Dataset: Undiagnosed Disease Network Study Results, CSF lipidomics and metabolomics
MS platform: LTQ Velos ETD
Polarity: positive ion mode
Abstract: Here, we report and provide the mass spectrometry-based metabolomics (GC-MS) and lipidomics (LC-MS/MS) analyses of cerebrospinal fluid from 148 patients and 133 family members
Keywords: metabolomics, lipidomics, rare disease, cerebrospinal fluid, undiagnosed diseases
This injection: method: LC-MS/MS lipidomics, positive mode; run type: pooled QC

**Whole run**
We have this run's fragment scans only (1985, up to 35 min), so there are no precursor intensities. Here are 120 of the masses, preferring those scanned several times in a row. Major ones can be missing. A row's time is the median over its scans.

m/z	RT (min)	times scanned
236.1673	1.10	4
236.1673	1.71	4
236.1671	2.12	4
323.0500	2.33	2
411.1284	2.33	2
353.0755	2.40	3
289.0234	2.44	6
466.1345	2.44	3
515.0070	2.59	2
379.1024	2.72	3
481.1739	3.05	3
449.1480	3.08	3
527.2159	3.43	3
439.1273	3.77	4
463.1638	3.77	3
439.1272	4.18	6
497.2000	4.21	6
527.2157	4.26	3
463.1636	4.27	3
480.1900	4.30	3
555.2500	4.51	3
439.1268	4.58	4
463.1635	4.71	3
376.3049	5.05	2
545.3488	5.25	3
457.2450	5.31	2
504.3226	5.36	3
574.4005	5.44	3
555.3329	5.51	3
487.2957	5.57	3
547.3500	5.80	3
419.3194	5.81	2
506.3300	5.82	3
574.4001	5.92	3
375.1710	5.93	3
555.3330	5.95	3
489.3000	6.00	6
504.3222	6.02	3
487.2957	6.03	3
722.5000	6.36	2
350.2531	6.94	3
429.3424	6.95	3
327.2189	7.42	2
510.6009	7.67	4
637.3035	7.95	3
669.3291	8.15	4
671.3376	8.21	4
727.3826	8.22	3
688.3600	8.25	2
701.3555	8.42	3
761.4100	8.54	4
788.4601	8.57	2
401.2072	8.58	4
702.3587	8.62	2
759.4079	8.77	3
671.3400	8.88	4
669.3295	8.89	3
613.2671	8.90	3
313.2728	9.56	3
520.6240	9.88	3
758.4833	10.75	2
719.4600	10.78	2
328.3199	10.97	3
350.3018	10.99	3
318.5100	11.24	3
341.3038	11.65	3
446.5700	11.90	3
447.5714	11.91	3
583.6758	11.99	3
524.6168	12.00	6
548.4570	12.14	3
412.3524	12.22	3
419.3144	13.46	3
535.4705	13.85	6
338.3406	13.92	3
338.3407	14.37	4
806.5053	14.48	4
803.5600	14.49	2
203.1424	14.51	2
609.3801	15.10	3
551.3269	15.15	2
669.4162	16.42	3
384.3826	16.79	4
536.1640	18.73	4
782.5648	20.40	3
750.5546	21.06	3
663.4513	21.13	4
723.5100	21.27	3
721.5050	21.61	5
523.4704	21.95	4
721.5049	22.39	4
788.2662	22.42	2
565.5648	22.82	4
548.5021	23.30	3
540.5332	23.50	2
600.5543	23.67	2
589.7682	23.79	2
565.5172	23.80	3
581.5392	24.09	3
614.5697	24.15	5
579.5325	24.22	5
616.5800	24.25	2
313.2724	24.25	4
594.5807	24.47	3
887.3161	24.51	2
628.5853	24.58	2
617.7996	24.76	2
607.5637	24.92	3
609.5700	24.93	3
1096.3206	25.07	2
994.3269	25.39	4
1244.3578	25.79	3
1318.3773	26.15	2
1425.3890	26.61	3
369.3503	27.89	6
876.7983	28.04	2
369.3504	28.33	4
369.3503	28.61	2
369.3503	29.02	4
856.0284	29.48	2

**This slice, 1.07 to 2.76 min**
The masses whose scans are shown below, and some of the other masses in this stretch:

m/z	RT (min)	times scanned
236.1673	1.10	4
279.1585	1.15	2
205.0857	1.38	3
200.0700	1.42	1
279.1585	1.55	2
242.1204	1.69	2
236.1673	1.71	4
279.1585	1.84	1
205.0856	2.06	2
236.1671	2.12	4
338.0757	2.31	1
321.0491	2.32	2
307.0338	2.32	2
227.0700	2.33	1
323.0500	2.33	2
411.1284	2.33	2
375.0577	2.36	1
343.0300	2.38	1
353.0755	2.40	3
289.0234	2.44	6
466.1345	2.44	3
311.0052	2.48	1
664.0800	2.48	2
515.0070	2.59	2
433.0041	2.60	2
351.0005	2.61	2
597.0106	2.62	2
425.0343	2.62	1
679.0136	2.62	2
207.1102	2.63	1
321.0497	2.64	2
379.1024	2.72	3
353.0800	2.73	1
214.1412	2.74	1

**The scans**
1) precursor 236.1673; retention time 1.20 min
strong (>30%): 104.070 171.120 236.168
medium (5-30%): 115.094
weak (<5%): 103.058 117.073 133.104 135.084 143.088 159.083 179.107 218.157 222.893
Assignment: Ranked ion formulas (unconfirmed): C11H26NO2S+ 0.75. If right, neutral C11H25NO2S, [M+H]+. Under C11H26NO2S+: fragments: 171.120 C10H19S+, 143.088 C8H15S+, 135.084 C6H15OS+, 104.070 C4H10NO2+.

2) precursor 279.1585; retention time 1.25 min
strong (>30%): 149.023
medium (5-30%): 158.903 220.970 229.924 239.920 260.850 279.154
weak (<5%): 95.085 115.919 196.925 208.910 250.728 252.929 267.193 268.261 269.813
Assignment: Ion C16H23O4+, likely [M+H]+ of C16H22O4; structure open. Confidence 0.84. Likely class: Benzene and substituted derivatives. This scan alone may not settle the call.
Possible structures for C16H22O4 [M+H]+ (probability):
Dibutyl phthalate, CCCCOC(=O)c1ccccc1C(=O)OCCCC (0.09)
Diisobutyl phthalate, CC(C)COC(=O)c1ccccc1C(=O)OCC(C)C (0.03)
none of these (0.88)
Peak assignments:
149.023 = C8H5O3+

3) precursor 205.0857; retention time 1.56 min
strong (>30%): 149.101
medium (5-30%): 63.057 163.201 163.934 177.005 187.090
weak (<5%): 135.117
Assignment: Tentative composition C12H13O3+. This scan alone may not settle the call. Much of the strong signal is not assigned to this ion.

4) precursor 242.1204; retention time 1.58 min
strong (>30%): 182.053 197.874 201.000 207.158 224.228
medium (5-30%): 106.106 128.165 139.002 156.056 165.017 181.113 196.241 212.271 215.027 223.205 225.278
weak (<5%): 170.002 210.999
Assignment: Tentative composition C12H20NO2S+. This scan alone may not settle the call. Much of the strong signal is not assigned to this ion.

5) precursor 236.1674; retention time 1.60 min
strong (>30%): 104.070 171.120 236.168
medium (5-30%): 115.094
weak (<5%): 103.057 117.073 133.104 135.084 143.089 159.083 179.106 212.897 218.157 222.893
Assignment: Ranked ion formulas (unconfirmed): C11H26NO2S+ 0.72. If right, neutral C11H25NO2S, [M+H]+. Under C11H26NO2S+: assigned ions: 171.120 C10H19S+, 117.073 C6H13S+, 104.070 C4H10NO2+.

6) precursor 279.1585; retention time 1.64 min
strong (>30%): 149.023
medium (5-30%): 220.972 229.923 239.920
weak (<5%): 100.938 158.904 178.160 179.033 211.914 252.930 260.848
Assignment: Ion C16H23O4+, likely [M+H]+ of C16H22O4; structure open. Confidence 0.89. Likely class: Benzene and substituted derivatives. This scan alone may not settle the call.
Possible structures for C16H22O4 [M+H]+ (probability):
Dibutyl phthalate, CCCCOC(=O)c1ccccc1C(=O)OCCCC (0.26)
Diisobutyl phthalate, CC(C)COC(=O)c1ccccc1C(=O)OCC(C)C (0.05)
Octyl hydrogen phthalate, CCCCCCCCOC(=O)c1ccccc1C(=O)O (0.05)
Butyl isobutyl phthalate, CCCCOC(=O)c1ccccc1C(=O)OCC(C)C (0.03)
none of these (0.61)
Peak assignments:
149.023 = C8H5O3+

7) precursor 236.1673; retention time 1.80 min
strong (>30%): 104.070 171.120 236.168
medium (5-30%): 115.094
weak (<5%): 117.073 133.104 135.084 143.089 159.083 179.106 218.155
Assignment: Ranked ion formulas (unconfirmed): C11H26NO2S+ 0.74. If right, neutral C11H25NO2S, [M+H]+. Under C11H26NO2S+: fragment formulas: 171.120 C10H19S+, 117.073 C6H13S+, 104.070 C4H10NO2+.

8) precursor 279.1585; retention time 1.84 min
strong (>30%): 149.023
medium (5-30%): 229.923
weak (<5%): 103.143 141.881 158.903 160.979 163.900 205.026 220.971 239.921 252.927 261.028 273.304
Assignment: Ion C16H23O4+, likely [M+H]+ of C16H22O4; structure open. Confidence 0.88. Likely class: Benzene and substituted derivatives. This scan alone may not settle the call.
Peak assignments:
149.023 = C8H5O3+

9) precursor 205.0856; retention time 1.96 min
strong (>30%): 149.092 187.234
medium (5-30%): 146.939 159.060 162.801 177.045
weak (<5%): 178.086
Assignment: Tentative composition C12H13O3+. This scan alone may not settle the call. Much of the strong signal is not assigned to this ion.

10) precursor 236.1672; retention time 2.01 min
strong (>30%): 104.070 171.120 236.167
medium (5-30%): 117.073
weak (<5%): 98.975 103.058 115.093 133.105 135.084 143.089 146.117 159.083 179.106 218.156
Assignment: Ranked ion formulas (unconfirmed): C11H26NO2S+ 0.75. If right, neutral C11H25NO2S, [M+H]+. Under C11H26NO2S+: assigned product ions: 171.120 C10H19S+, 135.084 C6H15OS+, 117.073 C6H13S+, 104.070 C4H10NO2+.

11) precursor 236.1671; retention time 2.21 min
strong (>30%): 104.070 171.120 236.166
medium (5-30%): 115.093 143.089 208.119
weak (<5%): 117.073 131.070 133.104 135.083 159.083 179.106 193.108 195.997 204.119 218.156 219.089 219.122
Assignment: Ranked ion formulas (unconfirmed): C11H26NO2S+ 0.63. If right, neutral C11H25NO2S, [M+H]+. Under C11H26NO2S+: peaks explained: 171.120 C10H19S+, 159.083 C8H15OS+, 143.089 C8H15S+, 117.073 C6H13S+, 104.070 C4H10NO2+.

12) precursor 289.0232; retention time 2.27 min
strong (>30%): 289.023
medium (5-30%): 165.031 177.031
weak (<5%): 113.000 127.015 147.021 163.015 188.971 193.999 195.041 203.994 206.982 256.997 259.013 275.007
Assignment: [M+H]+ of C7H14O8P2, probably COP1(=O)OCC2(CO1)COP(=O)(OC)OC2. Confidence 0.78.
Possible structures for C7H14O8P2 [M+H]+ (probability):
COP1(=O)OCC2(CO1)COP(=O)(OC)OC2 (0.78)
none of these (0.22)
Peak assignments:
113.000 = CH6O4P+
127.015 = C2H8O4P+
147.021 = C5H8O3P+
163.015 = C5H8O4P+
165.031 = C5H10O4P+
177.031 = C6H10O4P+
188.971 = C2H7O6P2+
195.041 = C6H12O5P+
206.982 = C2H9O7P2+
256.997 = C6H11O7P2+
259.013 = C6H13O7P2+
275.007 = C6H13O8P2+
289.023 = C7H15O8P2+ (precursor)

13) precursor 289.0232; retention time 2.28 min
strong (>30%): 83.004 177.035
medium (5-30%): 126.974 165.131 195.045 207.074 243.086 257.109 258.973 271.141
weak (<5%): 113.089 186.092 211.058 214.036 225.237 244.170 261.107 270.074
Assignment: Ion formula C7H15O8P2+; adduct and structure open. This scan alone may not settle the call. Much of the strong signal is not assigned to this ion.

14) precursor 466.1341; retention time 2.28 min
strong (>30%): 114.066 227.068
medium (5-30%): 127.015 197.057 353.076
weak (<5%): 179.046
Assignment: Unassigned.

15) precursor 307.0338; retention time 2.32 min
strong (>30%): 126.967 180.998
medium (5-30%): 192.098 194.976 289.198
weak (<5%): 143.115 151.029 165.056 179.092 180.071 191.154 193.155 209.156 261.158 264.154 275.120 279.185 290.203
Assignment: Tentative composition C7H17O9P2+. This ion alone may not settle the call.

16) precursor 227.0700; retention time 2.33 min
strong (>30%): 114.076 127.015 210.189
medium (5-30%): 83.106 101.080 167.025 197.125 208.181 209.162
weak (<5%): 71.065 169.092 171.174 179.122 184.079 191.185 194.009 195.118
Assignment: Tentative composition C12H12NaO3+. This ion alone may not settle the call. Much of the strong signal is not assigned to this ion.

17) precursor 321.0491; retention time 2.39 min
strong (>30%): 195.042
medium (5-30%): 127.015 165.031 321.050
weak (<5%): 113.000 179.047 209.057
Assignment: Ranked ion formulas (unconfirmed): C8H19O9P2+ 0.28; C10H14N2O8P+ 0.18; C11H14ClN2O7+ 0.12.

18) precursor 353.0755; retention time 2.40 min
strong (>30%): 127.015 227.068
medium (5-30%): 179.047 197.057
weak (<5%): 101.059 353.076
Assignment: Ion C9H23O10P2+, likely [M+H]+ of C9H22O10P2; structure open. Confidence 0.83.
Possible structures for C9H22O10P2 [M+H]+ (probability):
COP(=O)(OC)OCC(CO)(CO)COP(=O)(OC)OC (in silico) (0.18)
none of these (0.82)
Peak assignments:
127.015 = C2H8O4P+
179.047 = C6H12O4P+
197.057 = C6H14O5P+
227.068 = C7H16O6P+
353.076 = C9H23O10P2+ (precursor)

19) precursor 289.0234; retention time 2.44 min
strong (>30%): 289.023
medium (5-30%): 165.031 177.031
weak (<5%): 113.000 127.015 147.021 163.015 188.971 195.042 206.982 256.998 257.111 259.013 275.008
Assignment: [M+H]+ of C7H14O8P2, probably COP1(=O)OCC2(CO1)COP(=O)(OC)OC2. Confidence 0.78.
Possible structures for C7H14O8P2 [M+H]+ (probability):
COP1(=O)OCC2(CO1)COP(=O)(OC)OC2 (0.78)
none of these (0.22)
Peak assignments:
113.000 = CH6O4P+
127.015 = C2H8O4P+
147.021 = C5H8O3P+
163.015 = C5H8O4P+
165.031 = C5H10O4P+
177.031 = C6H10O4P+
188.971 = C2H7O6P2+
195.042 = C6H12O5P+
206.982 = C2H9O7P2+
256.998 = C6H11O7P2+
259.013 = C6H13O7P2+
275.008 = C6H13O8P2+
289.023 = C7H15O8P2+ (precursor)

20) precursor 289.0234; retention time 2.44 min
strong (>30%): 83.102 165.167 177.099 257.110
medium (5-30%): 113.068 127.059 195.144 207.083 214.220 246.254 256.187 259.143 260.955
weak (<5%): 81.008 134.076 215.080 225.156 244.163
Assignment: Ion formula C7H15O8P2+; adduct and structure open. This scan alone may not settle the call. Much of the strong signal is not assigned to this ion.

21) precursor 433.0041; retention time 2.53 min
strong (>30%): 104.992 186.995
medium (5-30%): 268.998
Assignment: Reads as salt cluster ion (C10H15O10Na6+). Confidence 0.87.

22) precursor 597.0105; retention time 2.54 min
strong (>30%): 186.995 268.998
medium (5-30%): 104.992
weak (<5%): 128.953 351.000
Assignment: Reads as salt cluster ion (C14H21O14Na8+). Confidence 0.94.

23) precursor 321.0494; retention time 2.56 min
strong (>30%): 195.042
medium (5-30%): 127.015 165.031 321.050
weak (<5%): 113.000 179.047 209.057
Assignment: Ranked ion formulas (unconfirmed): C8H19O9P2+ 0.35; C10H14N2O8P+ 0.12.

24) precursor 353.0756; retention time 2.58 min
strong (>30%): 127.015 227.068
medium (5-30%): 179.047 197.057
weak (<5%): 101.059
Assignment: Ion C9H23O10P2+, likely [M+H]+ of C9H22O10P2; structure open. Confidence 0.83.
Possible structures for C9H22O10P2 [M+H]+ (probability):
COP(=O)(OC)OCC(CO)(CO)COP(=O)(OC)OC (in silico) (0.18)
none of these (0.82)
Peak assignments:
127.015 = C2H8O4P+
179.047 = C6H12O4P+
197.057 = C6H14O5P+
227.068 = C7H16O6P+

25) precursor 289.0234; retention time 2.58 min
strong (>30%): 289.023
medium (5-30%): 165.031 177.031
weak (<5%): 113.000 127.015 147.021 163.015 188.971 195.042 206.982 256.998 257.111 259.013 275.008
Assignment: [M+H]+ of C7H14O8P2, probably COP1(=O)OCC2(CO1)COP(=O)(OC)OC2. Confidence 0.78.
Possible structures for C7H14O8P2 [M+H]+ (probability):
COP1(=O)OCC2(CO1)COP(=O)(OC)OC2 (0.78)
none of these (0.22)
Peak assignments:
113.000 = CH6O4P+
127.015 = C2H8O4P+
147.021 = C5H8O3P+
163.015 = C5H8O4P+
165.031 = C5H10O4P+
177.031 = C6H10O4P+
188.971 = C2H7O6P2+
195.042 = C6H12O5P+
206.982 = C2H9O7P2+
256.998 = C6H11O7P2+
259.013 = C6H13O7P2+
275.008 = C6H13O8P2+
289.023 = C7H15O8P2+ (precursor)

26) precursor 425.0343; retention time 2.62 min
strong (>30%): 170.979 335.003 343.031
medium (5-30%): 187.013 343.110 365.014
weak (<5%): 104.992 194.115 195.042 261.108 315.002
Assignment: Ranked ion formulas (unconfirmed): C11H14N4O12P+ 0.22.

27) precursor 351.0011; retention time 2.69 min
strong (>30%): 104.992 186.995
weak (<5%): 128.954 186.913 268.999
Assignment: Reads as salt cluster ion (C8H12O8Na5+). Confidence 0.97.

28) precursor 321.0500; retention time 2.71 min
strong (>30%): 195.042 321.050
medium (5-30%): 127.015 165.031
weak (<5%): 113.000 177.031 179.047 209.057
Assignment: Ranked ion formulas (unconfirmed): C8H19O9P2+ 0.39; C10H14N2O8P+ 0.11.

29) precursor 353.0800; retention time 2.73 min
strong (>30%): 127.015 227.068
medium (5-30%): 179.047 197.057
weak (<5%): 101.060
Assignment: Ion C9H23O10P2+, likely [M+H]+ of C9H22O10P2; structure open. Confidence 0.83.
Possible structures for C9H22O10P2 [M+H]+ (probability):
COP(=O)(OC)OCC(CO)(CO)COP(=O)(OC)OC (in silico) (0.18)
none of these (0.82)
Peak assignments:
127.015 = C2H8O4P+
179.047 = C6H12O4P+
197.057 = C6H14O5P+
227.068 = C7H16O6P+

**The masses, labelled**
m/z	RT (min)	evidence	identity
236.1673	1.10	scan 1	unknown
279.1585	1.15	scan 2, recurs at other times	probably C16H22O4 [M+H]+ (perhaps background, or a peak's tail)
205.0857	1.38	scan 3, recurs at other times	tentatively C12H13O3+ (the spectrum may be mixed) (perhaps background, or a peak's tail)
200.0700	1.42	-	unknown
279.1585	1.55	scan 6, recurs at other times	probably C16H22O4 [M+H]+ (perhaps background, or a peak's tail)
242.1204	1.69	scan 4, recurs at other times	tentatively C12H20NO2S+ (the spectrum may be mixed) (perhaps background, or a peak's tail)
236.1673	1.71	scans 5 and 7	unknown
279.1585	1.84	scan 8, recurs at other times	probably C16H22O4 [M+H]+ (perhaps background, or a peak's tail)
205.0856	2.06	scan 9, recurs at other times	tentatively C12H13O3+ (the spectrum may be mixed) (perhaps background, or a peak's tail)
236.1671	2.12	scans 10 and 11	unknown
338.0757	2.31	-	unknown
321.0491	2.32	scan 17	unknown
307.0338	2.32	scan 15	tentatively C7H17O9P2+
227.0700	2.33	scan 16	tentatively C12H12NaO3+ (the spectrum may be mixed)
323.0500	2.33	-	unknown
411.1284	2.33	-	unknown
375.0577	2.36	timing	probably [M+Na]+ of the molecule that gives 353.0755 (C9H22O10P2)
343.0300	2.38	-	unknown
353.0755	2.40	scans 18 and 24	probably C9H22O10P2 [M+H]+
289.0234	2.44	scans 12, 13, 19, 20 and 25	likely COP1(=O)OCC2(CO1)COP(=O)(OC)OC2, C7H14O8P2 [M+H]+, usually a lab contaminant
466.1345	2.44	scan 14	unknown
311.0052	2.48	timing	probably [M+Na]+ of the molecule that gives 289.0234 (likely COP1(=O)OCC2(CO1)COP(=O)(OC)OC2), usually a lab contaminant
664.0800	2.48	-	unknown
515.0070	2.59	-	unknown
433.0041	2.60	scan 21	probably a salt cluster ion
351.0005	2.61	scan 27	probably a salt cluster ion
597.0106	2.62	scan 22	probably a salt cluster ion
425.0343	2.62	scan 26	unknown
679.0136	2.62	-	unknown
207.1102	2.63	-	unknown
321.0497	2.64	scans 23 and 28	unknown
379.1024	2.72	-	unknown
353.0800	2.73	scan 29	probably C9H22O10P2 [M+H]+
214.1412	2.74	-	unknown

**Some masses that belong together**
- At 2.40 min, 2 masses probably come from one molecule, C9H22O10P2: 353.0755 [M+H]+ and 375.0577 [M+Na]+.
- At 2.44 min, 2 masses probably come from one molecule, likely COP1(=O)OCC2(CO1)COP(=O)(OC)OC2 (C7H14O8P2), usually a lab contaminant: 289.0234 [M+H]+ and 311.0052 [M+Na]+.